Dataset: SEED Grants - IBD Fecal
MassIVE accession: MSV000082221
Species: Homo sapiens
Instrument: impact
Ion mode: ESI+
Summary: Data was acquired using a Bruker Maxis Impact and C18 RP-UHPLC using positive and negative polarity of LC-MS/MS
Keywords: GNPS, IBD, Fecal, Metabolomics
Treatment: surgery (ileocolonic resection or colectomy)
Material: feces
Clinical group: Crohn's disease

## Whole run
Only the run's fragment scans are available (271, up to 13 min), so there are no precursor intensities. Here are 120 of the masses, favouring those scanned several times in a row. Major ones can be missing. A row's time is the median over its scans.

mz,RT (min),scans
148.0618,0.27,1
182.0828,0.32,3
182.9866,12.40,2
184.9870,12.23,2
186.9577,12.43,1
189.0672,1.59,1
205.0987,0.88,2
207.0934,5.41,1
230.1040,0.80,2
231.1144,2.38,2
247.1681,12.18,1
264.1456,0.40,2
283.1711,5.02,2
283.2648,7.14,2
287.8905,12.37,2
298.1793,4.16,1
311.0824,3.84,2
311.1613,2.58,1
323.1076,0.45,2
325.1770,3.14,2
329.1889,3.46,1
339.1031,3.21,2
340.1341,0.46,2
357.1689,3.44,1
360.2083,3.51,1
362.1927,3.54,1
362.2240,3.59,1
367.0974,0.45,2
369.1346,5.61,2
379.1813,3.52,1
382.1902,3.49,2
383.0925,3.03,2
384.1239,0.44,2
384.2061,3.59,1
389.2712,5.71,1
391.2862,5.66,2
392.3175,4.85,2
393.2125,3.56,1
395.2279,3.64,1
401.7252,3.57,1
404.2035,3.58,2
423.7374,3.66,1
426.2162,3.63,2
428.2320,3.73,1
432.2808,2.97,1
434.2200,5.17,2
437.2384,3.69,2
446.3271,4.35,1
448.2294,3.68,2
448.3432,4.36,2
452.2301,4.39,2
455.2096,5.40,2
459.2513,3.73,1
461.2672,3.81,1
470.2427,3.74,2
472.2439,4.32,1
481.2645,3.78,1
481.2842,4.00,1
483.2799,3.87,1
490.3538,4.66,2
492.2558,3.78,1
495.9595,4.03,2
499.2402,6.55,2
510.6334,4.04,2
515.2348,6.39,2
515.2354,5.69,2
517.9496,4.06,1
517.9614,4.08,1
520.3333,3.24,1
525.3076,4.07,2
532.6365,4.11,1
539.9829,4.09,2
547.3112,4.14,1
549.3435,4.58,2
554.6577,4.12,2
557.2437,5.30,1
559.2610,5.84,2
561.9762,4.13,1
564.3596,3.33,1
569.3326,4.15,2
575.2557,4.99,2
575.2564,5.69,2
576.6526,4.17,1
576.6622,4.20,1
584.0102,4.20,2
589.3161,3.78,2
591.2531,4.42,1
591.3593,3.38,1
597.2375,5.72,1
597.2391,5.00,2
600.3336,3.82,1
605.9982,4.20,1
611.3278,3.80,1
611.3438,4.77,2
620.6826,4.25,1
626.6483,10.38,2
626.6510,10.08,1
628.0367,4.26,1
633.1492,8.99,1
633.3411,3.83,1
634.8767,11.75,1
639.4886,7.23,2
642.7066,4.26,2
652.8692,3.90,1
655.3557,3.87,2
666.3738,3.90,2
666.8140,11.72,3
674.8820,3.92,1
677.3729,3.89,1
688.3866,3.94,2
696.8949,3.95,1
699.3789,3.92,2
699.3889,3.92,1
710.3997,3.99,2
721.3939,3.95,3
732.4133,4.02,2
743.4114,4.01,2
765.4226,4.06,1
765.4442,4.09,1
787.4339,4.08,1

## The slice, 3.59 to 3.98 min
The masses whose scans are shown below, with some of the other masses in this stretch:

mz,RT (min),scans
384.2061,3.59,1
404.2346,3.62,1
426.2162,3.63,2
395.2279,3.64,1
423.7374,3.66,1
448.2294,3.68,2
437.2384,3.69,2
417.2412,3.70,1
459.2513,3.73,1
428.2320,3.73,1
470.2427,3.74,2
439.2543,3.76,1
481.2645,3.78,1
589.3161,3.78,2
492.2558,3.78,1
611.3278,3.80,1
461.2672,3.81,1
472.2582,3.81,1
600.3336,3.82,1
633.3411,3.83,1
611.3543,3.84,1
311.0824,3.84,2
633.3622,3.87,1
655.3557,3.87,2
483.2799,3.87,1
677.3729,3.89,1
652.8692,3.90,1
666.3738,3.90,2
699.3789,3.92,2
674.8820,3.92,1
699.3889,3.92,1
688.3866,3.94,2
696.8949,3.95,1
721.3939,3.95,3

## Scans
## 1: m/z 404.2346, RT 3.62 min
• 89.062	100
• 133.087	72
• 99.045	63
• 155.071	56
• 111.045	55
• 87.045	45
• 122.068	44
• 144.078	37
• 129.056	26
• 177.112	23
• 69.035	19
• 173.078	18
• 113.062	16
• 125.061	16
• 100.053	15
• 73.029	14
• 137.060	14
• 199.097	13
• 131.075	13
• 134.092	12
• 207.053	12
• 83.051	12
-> Fragments with one fitting formula: 89.062 C4H9O2+, 87.045 C4H7O2+, 73.029 C3H5O2+.

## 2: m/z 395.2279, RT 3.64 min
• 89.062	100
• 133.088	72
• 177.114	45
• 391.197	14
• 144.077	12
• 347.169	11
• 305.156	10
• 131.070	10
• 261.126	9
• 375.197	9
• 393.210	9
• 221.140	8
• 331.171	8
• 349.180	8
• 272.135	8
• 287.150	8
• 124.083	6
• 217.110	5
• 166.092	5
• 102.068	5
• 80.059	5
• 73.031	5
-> Likely magnesium adduct ion: MgC18H33N3O5+.

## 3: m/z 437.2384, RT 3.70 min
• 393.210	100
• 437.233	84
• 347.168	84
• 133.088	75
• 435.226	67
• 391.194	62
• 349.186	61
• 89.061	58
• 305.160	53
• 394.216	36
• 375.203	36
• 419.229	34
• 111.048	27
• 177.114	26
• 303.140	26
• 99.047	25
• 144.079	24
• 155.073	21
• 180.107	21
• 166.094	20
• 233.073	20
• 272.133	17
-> Mass differences fit H2O to 419.229. Fragments with one fitting formula: 99.047 C5H7O2+, 89.061 C4H9O2+.

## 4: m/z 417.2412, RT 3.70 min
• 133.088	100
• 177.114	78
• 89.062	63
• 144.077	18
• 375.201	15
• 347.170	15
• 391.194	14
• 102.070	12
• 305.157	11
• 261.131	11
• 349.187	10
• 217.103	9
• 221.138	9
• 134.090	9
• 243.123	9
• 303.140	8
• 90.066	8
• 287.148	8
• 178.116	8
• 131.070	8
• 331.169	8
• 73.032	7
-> Likely magnesium adduct ion: MgC13H37N4O9+.

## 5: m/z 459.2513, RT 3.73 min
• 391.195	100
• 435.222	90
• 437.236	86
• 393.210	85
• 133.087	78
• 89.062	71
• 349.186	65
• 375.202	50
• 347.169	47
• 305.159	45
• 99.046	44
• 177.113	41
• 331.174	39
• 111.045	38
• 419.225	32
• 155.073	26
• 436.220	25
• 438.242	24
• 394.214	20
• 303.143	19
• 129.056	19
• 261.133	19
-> Fragments with one fitting formula: 89.062 C4H9O2+.

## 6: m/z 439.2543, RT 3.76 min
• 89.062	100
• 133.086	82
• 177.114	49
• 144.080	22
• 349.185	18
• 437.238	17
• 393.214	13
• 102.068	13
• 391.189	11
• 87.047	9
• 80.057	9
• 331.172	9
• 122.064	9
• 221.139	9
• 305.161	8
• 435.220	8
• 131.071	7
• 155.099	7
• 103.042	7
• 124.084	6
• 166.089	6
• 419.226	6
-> Mass differences fit C2H6O to 393.214. Fragments with one fitting formula: 89.062 C4H9O2+.

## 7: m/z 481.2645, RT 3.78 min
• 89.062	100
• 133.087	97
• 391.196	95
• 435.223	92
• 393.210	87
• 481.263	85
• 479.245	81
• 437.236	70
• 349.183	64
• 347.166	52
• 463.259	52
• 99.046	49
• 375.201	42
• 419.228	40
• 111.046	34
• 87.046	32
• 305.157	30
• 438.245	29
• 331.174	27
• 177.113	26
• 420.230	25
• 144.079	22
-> Best ion formula, uncertain: C20H42NaO11+.
Candidates for C20H42O11 [M+Na]+, with the chance of each:
- decaethylene glycol, OCCOCCOCCOCCOCCOCCOCCOCCOCCOCCO, p=0.36
- other, p=0.64
Peak assignments:
- 481.263 C20H42NaO11+ precursor
- 463.259 C20H40NaO10+ (H2O lost)
- 437.236 C18H38NaO10+ (C2H4O lost)
- 435.223 C18H36NaO10+ (C2H6O lost)
- 393.210 C16H34NaO9+ (C4H8O2 lost)
- 349.183 C14H30NaO8+
- 331.174 C14H28NaO7+
- 305.157 C12H26NaO7+
- 111.046 C6H7O2+
- 99.046 C5H7O2+
- 89.062 C4H9O2+
- 87.046 C4H7O2+

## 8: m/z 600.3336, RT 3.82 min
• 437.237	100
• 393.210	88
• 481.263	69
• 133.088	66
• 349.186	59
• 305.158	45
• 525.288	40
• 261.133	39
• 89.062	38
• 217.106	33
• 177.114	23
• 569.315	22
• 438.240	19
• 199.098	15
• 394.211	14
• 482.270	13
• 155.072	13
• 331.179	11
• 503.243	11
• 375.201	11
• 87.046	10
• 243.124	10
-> Tentative formulas, best first: C30H51NO9P+, score 0.17. Fragments with one fitting formula: 89.062 C4H9O2+, 87.046 C4H7O2+.

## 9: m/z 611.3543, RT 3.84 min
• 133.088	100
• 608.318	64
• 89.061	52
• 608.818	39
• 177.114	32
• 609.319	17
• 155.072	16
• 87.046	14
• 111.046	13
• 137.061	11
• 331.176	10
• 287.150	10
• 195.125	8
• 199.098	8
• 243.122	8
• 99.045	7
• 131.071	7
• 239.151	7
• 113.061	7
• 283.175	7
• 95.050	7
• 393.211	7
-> Fragments with one fitting formula: 89.061 C4H9O2+, 87.046 C4H7O2+.

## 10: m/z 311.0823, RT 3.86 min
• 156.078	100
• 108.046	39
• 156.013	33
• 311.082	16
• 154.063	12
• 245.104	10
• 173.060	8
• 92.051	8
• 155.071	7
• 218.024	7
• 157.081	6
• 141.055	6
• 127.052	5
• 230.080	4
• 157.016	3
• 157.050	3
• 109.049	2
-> [M+H]+ of C12H14N4O4S, probably Sulfadimethoxine, COc1cc(NS(=O)(=O)c2ccc(N)cc2)nc(OC)n1. Class: Benzene and substituted derivatives.
Candidates for C12H14N4O4S [M+H]+, with the chance of each:
- Sulfadimethoxine, COc1cc(NS(=O)(=O)c2ccc(N)cc2)nc(OC)n1, p=0.79
- sulphamoprine, COc1cc(OC)nc(NS(=O)(=O)c2ccc(N)cc2)n1, p=0.09
- Sulfadoxine, COc1ncnc(NS(=O)(=O)c2ccc(N)cc2)c1OC, p=0.05
- other, p=0.07
Peak assignments:
- 311.082 C12H15N4O4S+ precursor
- 245.104 C12H13N4O2+ (H2O2S lost)
- 218.024 C6H8N3O4S+ (C6H7N lost)
- 156.078 C6H10N3O2+
- 156.013 C6H6NO2S+
- 155.071 C8H11O3+
- 154.063 C6H8N3O2+
- 141.055 C7H9O3+
- 127.052 C5H7N2O2+
- 108.046 C6H6NO+
- 92.051 C6H6N+

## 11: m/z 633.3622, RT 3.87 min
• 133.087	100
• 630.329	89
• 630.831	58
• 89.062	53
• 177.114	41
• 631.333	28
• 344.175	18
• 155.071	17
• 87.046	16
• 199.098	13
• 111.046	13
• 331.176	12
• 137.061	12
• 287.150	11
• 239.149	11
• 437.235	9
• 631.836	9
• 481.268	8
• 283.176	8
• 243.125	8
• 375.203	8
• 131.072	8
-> Fragments with one fitting formula: 89.062 C4H9O2+, 87.046 C4H7O2+.

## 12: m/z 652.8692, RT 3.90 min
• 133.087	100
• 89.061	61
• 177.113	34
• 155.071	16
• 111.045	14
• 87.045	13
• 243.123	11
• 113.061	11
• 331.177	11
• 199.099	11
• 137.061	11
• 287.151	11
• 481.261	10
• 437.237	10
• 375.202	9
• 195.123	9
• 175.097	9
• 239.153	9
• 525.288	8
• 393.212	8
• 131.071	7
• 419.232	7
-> Fragments with one fitting formula: 89.061 C4H9O2+, 87.045 C4H7O2+.

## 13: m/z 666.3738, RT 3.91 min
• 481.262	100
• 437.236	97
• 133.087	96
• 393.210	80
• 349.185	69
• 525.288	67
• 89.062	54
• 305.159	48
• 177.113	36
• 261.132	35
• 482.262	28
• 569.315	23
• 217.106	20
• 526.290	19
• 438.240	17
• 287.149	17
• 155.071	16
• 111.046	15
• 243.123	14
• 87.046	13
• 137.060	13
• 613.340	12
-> Fragments with one fitting formula: 89.062 C4H9O2+, 87.046 C4H7O2+.

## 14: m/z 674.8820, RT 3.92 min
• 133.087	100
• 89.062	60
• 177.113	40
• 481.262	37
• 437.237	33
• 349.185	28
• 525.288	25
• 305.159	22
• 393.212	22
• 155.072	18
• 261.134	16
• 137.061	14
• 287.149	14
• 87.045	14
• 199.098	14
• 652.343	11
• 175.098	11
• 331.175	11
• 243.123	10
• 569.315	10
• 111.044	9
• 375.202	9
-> Fragments with one fitting formula: 89.062 C4H9O2+, 87.045 C4H7O2+.

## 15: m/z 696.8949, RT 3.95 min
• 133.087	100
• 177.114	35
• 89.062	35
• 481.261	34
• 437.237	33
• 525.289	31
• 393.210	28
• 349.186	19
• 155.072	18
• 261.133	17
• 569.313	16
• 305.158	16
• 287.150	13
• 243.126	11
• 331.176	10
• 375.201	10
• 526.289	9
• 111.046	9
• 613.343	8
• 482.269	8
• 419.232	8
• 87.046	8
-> Fragments with one fitting formula: 89.062 C4H9O2+, 87.046 C4H7O2+.

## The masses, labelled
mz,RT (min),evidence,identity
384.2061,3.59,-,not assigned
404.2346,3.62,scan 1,not assigned
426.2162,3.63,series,"likely a PEG-type polymer or detergent, in a series 44.026 Da apart in neutral mass"
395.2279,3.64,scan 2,"probably a magnesium adduct ion, in a PEG-type series, so probably a contaminant"
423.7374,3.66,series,"likely a PEG-type polymer or detergent, in a series 44.026 Da apart in neutral mass"
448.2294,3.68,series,"likely a PEG-type polymer or detergent, in a series 44.026 Da apart in neutral mass"
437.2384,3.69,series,"likely a PEG-type polymer or detergent, in a series 44.026 Da apart in neutral mass"
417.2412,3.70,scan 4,"probably a magnesium adduct ion, in a PEG-type series, so probably a contaminant"
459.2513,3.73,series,"likely a PEG-type polymer or detergent, in a series 44.026 Da apart in neutral mass"
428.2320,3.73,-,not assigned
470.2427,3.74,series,"likely a PEG-type polymer or detergent, in a series 44.026 Da apart in neutral mass"
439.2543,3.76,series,"likely a PEG-type polymer or detergent, in a series 44.026 Da apart in neutral mass"
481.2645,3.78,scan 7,"tentatively C20H42NaO11+, in a PEG-type series, so probably a contaminant"
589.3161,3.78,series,"likely a PEG-type polymer or detergent, in a series 44.026 Da apart in neutral mass"
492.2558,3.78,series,"likely a PEG-type polymer or detergent, in a series 44.026 Da apart in neutral mass"
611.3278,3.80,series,"likely a PEG-type polymer or detergent, in a series 44.026 Da apart in neutral mass"
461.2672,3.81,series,"likely a PEG-type polymer or detergent, in a series 44.026 Da apart in neutral mass"
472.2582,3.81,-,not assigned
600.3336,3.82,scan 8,not assigned
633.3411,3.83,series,"likely a PEG-type polymer or detergent, in a series 44.026 Da apart in neutral mass"
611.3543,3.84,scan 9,not assigned
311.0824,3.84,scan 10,"likely Sulfadimethoxine, C12H14N4O4S [M+H]+, often an added standard"
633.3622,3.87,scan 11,not assigned
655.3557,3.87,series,"likely a PEG-type polymer or detergent, in a series 44.026 Da apart in neutral mass"
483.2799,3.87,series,"likely a PEG-type polymer or detergent, in a series 44.026 Da apart in neutral mass"
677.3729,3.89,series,"likely a PEG-type polymer or detergent, in a series 44.026 Da apart in neutral mass"
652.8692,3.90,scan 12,not assigned
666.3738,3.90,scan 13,not assigned
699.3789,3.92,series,"likely a PEG-type polymer or detergent, in a series 44.026 Da apart in neutral mass"
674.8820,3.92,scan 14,not assigned
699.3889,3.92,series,"likely a PEG-type polymer or detergent, in a series 44.026 Da apart in neutral mass"
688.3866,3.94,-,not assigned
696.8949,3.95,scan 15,not assigned
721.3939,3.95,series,"likely a PEG-type polymer or detergent, in a series 44.026 Da apart in neutral mass"